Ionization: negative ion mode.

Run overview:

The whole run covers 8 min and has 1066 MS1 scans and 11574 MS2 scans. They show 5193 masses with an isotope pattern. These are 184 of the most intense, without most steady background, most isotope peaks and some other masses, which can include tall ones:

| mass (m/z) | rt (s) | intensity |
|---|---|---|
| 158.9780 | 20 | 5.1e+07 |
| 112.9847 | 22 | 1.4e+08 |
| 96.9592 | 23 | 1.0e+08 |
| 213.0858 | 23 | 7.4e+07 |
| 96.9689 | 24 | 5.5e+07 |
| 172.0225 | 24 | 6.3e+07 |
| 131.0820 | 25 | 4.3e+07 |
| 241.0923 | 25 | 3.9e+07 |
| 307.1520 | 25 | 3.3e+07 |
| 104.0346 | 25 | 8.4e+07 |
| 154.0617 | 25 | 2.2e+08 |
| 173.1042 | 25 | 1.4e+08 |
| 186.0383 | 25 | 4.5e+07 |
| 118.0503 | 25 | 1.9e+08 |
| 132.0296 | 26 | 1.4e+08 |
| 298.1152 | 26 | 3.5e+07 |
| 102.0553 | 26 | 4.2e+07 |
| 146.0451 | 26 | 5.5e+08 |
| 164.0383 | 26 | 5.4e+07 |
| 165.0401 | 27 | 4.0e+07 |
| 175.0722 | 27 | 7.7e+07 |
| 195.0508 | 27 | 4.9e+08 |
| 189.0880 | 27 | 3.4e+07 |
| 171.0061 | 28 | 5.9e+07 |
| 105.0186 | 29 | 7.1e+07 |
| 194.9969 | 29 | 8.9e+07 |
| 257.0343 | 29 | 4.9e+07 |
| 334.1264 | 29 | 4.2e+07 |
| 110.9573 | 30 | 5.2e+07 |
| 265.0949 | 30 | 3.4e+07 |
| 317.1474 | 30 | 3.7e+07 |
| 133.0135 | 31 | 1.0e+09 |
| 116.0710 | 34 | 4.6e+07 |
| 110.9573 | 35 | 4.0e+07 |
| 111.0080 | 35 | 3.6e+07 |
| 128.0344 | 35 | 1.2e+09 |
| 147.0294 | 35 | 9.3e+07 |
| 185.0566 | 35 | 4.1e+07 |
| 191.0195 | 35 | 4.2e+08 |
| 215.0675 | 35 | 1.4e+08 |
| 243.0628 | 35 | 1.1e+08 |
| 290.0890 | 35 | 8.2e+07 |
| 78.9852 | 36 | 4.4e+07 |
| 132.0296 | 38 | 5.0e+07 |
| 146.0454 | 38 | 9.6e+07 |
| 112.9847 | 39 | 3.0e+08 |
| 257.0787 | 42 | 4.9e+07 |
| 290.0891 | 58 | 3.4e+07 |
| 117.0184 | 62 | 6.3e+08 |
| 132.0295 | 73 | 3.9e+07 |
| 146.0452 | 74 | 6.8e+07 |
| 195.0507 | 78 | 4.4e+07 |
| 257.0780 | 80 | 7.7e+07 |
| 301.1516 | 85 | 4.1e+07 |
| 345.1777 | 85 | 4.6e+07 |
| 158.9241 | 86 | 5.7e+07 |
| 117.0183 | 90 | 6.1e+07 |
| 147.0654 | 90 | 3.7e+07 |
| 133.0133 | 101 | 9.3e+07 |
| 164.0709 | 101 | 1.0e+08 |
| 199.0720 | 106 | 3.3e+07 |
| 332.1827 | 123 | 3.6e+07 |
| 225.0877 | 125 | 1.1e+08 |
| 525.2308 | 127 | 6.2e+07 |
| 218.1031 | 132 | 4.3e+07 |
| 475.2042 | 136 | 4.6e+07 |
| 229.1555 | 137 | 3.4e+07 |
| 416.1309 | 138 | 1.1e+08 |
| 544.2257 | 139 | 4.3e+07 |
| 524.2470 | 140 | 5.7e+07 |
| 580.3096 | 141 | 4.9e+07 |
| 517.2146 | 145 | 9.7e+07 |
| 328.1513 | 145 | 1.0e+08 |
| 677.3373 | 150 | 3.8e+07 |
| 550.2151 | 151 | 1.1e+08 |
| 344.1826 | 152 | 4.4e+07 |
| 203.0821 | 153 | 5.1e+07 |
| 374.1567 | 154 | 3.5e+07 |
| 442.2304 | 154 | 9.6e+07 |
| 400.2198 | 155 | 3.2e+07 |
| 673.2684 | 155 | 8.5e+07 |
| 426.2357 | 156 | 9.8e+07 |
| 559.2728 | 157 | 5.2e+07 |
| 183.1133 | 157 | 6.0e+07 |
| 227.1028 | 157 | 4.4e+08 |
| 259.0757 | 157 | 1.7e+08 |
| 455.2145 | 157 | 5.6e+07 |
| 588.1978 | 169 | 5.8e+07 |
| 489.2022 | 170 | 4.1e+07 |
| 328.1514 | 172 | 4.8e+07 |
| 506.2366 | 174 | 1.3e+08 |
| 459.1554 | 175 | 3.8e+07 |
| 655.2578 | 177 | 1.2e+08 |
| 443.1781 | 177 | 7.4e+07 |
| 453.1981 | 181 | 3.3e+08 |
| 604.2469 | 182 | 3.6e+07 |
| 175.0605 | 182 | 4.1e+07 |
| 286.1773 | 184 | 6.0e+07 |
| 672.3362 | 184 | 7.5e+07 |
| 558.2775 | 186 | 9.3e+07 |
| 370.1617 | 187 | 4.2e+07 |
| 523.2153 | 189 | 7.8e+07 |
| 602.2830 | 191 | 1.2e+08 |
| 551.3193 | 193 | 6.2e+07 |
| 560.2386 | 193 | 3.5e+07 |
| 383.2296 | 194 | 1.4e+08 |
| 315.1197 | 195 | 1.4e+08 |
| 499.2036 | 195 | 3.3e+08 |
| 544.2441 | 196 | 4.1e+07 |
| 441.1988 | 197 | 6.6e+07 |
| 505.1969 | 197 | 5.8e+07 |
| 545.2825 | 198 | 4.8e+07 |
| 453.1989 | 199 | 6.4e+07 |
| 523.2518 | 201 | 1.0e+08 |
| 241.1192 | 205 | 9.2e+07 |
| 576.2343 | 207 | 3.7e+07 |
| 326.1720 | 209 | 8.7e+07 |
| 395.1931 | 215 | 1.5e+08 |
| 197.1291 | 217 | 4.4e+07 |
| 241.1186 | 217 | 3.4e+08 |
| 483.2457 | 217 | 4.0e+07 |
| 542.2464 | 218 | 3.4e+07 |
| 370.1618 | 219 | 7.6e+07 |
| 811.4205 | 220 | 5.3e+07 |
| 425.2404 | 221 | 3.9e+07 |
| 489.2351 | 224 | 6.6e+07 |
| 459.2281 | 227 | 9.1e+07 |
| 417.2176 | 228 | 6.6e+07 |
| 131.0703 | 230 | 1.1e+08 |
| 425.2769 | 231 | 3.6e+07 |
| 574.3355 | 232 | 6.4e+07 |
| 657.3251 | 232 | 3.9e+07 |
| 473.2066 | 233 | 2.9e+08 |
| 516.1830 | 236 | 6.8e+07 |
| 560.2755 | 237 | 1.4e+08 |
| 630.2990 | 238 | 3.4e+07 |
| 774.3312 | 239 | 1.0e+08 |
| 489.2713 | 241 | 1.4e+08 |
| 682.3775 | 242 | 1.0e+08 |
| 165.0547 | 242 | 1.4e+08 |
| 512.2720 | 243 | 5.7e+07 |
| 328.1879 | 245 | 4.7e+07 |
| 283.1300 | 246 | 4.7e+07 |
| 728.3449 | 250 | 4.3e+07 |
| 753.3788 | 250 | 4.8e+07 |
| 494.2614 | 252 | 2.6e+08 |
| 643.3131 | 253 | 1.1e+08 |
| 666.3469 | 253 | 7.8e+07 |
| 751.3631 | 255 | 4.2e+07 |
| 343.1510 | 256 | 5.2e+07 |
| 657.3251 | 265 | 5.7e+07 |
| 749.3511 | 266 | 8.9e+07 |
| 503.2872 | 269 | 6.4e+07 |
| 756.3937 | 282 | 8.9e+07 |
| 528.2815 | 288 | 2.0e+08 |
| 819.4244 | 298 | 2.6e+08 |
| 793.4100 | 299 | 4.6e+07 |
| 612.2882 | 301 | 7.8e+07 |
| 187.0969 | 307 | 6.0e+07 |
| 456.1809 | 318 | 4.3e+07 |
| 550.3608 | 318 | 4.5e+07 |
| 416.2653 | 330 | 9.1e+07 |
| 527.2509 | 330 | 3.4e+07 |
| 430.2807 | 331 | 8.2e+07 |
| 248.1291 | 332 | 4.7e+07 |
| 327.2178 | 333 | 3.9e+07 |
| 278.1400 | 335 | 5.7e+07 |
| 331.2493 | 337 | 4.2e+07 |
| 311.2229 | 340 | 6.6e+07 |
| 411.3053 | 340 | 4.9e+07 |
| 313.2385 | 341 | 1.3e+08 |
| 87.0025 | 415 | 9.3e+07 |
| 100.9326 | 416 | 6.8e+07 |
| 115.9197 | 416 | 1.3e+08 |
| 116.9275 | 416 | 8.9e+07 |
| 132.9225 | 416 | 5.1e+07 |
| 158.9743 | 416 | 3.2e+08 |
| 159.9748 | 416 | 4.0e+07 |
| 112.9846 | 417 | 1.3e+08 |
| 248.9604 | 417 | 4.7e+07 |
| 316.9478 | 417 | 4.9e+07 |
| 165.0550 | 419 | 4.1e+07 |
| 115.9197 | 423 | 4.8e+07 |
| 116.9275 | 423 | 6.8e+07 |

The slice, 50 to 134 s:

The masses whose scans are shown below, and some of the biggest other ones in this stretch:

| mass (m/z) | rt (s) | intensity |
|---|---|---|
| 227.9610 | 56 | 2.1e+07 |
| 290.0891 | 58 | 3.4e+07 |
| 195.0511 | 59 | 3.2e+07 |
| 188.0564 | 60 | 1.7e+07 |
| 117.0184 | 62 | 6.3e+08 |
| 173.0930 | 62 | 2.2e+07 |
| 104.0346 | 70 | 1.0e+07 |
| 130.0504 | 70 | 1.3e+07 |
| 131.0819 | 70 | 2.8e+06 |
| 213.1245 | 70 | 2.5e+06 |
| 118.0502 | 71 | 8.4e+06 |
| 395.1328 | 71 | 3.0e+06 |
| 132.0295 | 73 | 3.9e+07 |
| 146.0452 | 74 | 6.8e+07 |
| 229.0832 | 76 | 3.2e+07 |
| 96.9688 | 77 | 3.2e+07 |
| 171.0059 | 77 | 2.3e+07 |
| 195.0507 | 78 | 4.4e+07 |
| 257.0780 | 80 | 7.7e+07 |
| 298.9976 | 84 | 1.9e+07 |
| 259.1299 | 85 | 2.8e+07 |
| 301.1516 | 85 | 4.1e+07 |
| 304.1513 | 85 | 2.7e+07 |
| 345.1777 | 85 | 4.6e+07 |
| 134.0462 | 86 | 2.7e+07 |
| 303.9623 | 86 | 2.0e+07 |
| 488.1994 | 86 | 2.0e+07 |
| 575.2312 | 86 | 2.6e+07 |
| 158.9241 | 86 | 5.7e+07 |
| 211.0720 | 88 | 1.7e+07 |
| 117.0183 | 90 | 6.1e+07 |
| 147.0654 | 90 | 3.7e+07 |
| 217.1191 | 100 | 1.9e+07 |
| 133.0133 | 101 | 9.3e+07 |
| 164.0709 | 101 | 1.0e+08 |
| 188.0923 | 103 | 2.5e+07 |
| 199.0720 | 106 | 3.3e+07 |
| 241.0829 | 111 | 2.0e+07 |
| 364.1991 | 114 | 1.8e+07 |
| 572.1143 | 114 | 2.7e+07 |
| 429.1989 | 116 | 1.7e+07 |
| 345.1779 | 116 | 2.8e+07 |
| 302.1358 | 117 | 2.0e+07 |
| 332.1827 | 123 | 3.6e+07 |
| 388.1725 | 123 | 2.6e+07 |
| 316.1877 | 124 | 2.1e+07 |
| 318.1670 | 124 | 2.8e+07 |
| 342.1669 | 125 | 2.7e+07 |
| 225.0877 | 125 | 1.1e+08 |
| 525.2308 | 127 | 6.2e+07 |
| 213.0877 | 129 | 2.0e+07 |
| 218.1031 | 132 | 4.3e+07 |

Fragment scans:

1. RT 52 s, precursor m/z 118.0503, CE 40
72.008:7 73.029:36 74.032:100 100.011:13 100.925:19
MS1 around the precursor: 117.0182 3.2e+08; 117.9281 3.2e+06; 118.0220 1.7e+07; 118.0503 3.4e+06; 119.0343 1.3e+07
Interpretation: Likely formula C4H9NO3 ([M-H]-, ion C4H8NO3-). The spectrum may be mixed.

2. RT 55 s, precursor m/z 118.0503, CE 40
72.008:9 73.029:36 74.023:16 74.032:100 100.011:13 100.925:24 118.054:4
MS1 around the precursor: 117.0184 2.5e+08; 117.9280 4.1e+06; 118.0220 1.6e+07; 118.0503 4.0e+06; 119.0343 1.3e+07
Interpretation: Likely formula C4H9NO3 ([M-H]-, ion C4H8NO3-). The spectrum may be mixed.

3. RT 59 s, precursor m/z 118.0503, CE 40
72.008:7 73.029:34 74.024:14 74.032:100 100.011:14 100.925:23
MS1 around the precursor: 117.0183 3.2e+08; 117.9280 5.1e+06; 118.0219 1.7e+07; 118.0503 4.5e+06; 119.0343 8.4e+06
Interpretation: Likely formula C4H9NO3 ([M-H]-, ion C4H8NO3-). The spectrum may be mixed.

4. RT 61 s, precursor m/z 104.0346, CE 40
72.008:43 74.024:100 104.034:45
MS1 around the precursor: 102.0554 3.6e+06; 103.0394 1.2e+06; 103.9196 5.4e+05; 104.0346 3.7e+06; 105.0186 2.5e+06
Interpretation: Likely formula C3H7NO3 ([M-H]-, ion C3H6NO3-).
Candidates for C3H7NO3 [M-H]-, with the chance of each: SERINE, NC(CO)C(=O)O: 0.34; 2,3-dihydroxypropanamide, NC(=O)C(O)CO: 0.13; other: 0.53
Assigned peaks: 104.034 C3H6NO3- (precursor); 74.024 C2H4NO2- (CH2O lost); 72.008 C2H2NO2- (CH4O lost)

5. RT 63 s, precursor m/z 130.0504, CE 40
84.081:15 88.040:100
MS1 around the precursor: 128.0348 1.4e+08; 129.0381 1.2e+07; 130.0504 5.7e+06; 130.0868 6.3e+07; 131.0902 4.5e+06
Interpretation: Composition C5H8NO3-; not identified further. Class: Carboxylic acids and derivatives. May be an in-source fragment.
Assigned peaks: 88.040 C3H6NO2- (C2H2O lost)

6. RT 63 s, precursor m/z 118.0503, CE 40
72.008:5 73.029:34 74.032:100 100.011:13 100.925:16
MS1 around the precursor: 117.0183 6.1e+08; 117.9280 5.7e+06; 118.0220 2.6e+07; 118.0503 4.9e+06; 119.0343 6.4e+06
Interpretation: Likely formula C4H9NO3 ([M-H]-, ion C4H8NO3-). The spectrum may be mixed.

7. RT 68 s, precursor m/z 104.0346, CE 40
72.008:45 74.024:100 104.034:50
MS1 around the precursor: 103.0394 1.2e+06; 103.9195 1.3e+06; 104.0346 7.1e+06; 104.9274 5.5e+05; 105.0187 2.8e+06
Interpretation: Likely formula C3H7NO3 ([M-H]-, ion C3H6NO3-).
Candidates for C3H7NO3 [M-H]-, with the chance of each: SERINE, NC(CO)C(=O)O: 0.34; 2,3-dihydroxypropanamide, NC(=O)C(O)CO: 0.13; other: 0.53
Assigned peaks: 104.034 C3H6NO3- (precursor); 74.024 C2H4NO2- (CH2O lost); 72.008 C2H2NO2- (CH4O lost)

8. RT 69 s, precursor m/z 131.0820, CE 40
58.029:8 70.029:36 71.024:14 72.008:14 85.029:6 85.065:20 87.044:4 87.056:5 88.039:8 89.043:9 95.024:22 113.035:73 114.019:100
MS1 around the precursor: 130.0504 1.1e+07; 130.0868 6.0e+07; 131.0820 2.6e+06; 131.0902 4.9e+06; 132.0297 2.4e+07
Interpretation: Small ions: 88.039 C3H6NO2-, 85.029 C4H5O2-, 72.008 C2H2NO2-, 71.024 C2H3N2O-, 70.029 C3H4NO-, 58.029 C2H4NO-. The spectrum may be mixed.

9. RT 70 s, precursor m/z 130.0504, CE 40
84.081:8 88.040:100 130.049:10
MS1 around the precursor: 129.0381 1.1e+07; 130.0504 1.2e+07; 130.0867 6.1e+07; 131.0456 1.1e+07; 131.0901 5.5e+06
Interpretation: Composition C5H8NO3-; not identified further. Class: Carboxylic acids and derivatives. May be an in-source fragment.
Assigned peaks: 130.049 C5H8NO3- (precursor); 88.040 C3H6NO2- (C2H2O lost)

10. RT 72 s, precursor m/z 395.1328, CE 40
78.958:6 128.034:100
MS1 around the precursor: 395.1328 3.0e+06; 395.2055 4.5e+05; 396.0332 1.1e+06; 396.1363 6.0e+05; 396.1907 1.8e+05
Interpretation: Likely formula C14H24N4O7 ([M+Cl]-, ion C14H24ClN4O7-). Class: Polypeptides. This ion alone may not settle the call.
Assigned peaks: 128.034 C5H6NO3-; 78.958 CClO2-

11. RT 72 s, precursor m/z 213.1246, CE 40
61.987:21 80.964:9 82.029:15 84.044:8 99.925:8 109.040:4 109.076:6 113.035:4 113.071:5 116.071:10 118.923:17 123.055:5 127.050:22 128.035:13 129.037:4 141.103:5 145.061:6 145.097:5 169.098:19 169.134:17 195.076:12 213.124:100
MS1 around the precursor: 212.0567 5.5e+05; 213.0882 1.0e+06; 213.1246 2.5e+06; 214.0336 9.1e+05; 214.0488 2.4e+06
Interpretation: Ion formula probably C10H17N2O3-. Class: Carboxylic acids and derivatives.
Assigned peaks: 213.124 C10H17N2O3- (precursor); 169.134 C9H17N2O- (CO2 lost); 169.098 C8H13N2O2- (C2H4O lost); 145.097 C6H13N2O2- (C4H4O lost); 145.061 C5H9N2O3- (C5H8 lost); 141.103 C7H13N2O- (C3H4O2 lost); 128.035 C5H6NO3- (C5H11N lost); 127.050 C5H7N2O2- (C5H10O lost); 123.055 C6H7N2O- (C4H10O2 lost); 116.071 C5H10NO2- (C5H7NO lost); 113.071 C5H9N2O-; 113.035 C4H5N2O2-; 109.076 C6H9N2-; 109.040 C5H5N2O-; 84.044 C4H6NO-; 82.029 C4H4NO-

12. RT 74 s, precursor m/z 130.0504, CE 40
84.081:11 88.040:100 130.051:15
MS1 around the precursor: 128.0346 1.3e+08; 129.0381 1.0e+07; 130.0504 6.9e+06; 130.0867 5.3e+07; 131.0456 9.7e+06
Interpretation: Composition C5H8NO3-; not identified further. Class: Carboxylic acids and derivatives. May be an in-source fragment.
Assigned peaks: 130.051 C5H8NO3- (precursor); 88.040 C3H6NO2- (C2H2O lost)

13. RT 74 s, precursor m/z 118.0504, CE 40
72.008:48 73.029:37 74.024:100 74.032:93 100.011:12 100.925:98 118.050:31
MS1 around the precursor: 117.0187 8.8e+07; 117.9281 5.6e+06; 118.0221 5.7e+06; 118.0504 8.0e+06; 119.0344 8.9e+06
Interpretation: Likely formula C4H9NO3 ([M-H]-, ion C4H8NO3-). The spectrum may be mixed.

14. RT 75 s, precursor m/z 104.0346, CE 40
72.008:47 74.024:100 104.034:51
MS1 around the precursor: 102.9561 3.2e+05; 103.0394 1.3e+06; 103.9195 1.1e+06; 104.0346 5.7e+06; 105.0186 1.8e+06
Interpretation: Likely formula C3H7NO3 ([M-H]-, ion C3H6NO3-). A better scan would help confirm this.
Candidates for C3H7NO3 [M-H]-, with the chance of each: SERINE, NC(CO)C(=O)O: 0.43; 2,3-dihydroxypropanamide, NC(=O)C(O)CO: 0.13; other: 0.44
Assigned peaks: 104.034 C3H6NO3- (precursor); 74.024 C2H4NO2- (CH2O lost); 72.008 C2H2NO2- (CH4O lost)

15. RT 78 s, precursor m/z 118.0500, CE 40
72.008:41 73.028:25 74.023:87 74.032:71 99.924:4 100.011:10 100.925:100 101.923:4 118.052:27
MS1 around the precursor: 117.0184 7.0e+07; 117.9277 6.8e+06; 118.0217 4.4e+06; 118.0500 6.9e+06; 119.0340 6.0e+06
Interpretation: Likely formula C4H9NO3 ([M-H]-, ion C4H8NO3-). The spectrum may be mixed.

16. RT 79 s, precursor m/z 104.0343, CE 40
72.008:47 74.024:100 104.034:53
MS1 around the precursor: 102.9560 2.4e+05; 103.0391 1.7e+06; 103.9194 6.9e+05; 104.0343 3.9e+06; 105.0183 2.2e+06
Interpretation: Likely formula C3H7NO3 ([M-H]-, ion C3H6NO3-). A better scan would help confirm this.
Candidates for C3H7NO3 [M-H]-, with the chance of each: SERINE, NC(CO)C(=O)O: 0.27; 2,3-dihydroxypropanamide, NC(=O)C(O)CO: 0.11; other: 0.62
Assigned peaks: 104.034 C3H6NO3- (precursor); 74.024 C2H4NO2- (CH2O lost); 72.008 C2H2NO2- (CH4O lost)

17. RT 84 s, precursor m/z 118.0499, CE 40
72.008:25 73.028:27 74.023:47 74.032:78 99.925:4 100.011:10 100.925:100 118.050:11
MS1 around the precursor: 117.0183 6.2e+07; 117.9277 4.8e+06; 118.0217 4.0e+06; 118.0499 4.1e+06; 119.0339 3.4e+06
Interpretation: Likely formula C4H9NO3 ([M-H]-, ion C4H8NO3-). The spectrum may be mixed.

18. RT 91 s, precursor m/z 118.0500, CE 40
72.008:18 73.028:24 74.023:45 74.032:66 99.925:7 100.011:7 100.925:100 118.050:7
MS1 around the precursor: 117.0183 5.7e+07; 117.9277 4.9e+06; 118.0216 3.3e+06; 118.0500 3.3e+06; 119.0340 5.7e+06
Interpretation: Composition C4H8NO3-; not identified further. The spectrum may be mixed.

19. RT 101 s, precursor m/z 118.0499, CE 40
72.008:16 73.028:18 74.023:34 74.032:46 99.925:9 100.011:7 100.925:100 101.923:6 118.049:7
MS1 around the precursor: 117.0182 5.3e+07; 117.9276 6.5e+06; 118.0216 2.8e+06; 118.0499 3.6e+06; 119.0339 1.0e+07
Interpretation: Composition C4H8NO3-; not identified further. The spectrum may be mixed.

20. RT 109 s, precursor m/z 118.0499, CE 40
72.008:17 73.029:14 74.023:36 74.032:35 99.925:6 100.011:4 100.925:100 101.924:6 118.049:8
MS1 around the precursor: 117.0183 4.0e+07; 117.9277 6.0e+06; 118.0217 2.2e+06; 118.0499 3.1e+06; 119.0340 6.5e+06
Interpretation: Composition C4H8NO3-; not identified further. The spectrum may be mixed.

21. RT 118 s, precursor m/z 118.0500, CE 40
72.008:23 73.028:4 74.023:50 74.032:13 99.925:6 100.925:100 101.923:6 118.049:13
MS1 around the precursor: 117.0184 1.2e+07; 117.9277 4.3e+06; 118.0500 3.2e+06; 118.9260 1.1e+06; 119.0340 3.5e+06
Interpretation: Composition C4H8NO3-; not identified further. The spectrum may be mixed.

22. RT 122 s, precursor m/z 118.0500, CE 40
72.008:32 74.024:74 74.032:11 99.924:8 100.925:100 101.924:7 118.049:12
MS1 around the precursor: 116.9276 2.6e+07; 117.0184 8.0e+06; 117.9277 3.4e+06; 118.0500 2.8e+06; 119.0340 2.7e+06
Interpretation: Composition C4H8NO3-; not identified further. The spectrum may be mixed.

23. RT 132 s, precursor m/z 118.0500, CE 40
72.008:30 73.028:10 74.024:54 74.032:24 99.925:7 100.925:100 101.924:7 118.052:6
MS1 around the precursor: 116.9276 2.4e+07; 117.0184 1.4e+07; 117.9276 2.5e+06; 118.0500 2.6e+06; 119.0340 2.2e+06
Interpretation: Composition C4H8NO3-; not identified further. The spectrum may be mixed.

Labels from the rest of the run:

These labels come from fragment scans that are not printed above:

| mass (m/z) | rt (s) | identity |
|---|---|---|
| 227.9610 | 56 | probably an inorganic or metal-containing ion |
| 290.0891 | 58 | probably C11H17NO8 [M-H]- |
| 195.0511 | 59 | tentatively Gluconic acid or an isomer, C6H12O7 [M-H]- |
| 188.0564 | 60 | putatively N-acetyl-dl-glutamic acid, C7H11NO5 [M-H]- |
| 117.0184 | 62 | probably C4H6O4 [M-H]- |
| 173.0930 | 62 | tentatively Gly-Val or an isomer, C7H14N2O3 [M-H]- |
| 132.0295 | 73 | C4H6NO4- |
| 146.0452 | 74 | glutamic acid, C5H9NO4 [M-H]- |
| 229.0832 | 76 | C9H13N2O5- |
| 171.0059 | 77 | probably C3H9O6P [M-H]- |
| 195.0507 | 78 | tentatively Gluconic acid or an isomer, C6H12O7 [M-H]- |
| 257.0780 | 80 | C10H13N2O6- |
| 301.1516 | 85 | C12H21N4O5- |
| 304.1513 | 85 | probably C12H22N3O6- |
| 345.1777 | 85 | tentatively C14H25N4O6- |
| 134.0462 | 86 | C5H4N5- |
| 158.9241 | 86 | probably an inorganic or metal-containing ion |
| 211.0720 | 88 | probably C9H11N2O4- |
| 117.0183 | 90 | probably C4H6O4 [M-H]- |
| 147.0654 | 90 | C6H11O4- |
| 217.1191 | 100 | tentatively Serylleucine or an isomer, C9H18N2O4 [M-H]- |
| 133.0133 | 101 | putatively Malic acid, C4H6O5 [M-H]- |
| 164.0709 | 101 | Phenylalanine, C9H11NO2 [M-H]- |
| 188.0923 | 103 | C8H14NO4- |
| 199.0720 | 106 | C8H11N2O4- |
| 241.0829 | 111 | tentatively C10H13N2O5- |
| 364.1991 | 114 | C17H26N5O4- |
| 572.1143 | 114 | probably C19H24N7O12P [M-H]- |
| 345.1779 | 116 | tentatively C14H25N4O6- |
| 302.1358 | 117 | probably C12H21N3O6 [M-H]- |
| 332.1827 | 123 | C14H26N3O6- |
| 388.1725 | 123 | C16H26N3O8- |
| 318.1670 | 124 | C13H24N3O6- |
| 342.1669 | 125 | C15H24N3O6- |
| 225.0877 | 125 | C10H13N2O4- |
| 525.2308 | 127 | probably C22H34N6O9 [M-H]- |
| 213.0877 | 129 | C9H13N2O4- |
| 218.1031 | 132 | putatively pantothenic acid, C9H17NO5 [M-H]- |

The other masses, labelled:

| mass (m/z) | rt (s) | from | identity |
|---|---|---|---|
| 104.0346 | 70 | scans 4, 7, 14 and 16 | probably C3H7NO3 [M-H]- |
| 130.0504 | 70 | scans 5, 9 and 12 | C5H8NO3- |
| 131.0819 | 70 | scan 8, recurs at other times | unlabelled (perhaps background, or a peak's tail) |
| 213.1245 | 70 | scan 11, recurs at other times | tentatively C10H17N2O3- (perhaps background, or a peak's tail) |
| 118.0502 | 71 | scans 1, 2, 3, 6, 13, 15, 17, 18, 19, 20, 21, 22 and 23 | probably C4H9NO3 [M-H]- (the spectrum may be mixed) |
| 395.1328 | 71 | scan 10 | probably C14H24N4O7 [M+Cl]- |
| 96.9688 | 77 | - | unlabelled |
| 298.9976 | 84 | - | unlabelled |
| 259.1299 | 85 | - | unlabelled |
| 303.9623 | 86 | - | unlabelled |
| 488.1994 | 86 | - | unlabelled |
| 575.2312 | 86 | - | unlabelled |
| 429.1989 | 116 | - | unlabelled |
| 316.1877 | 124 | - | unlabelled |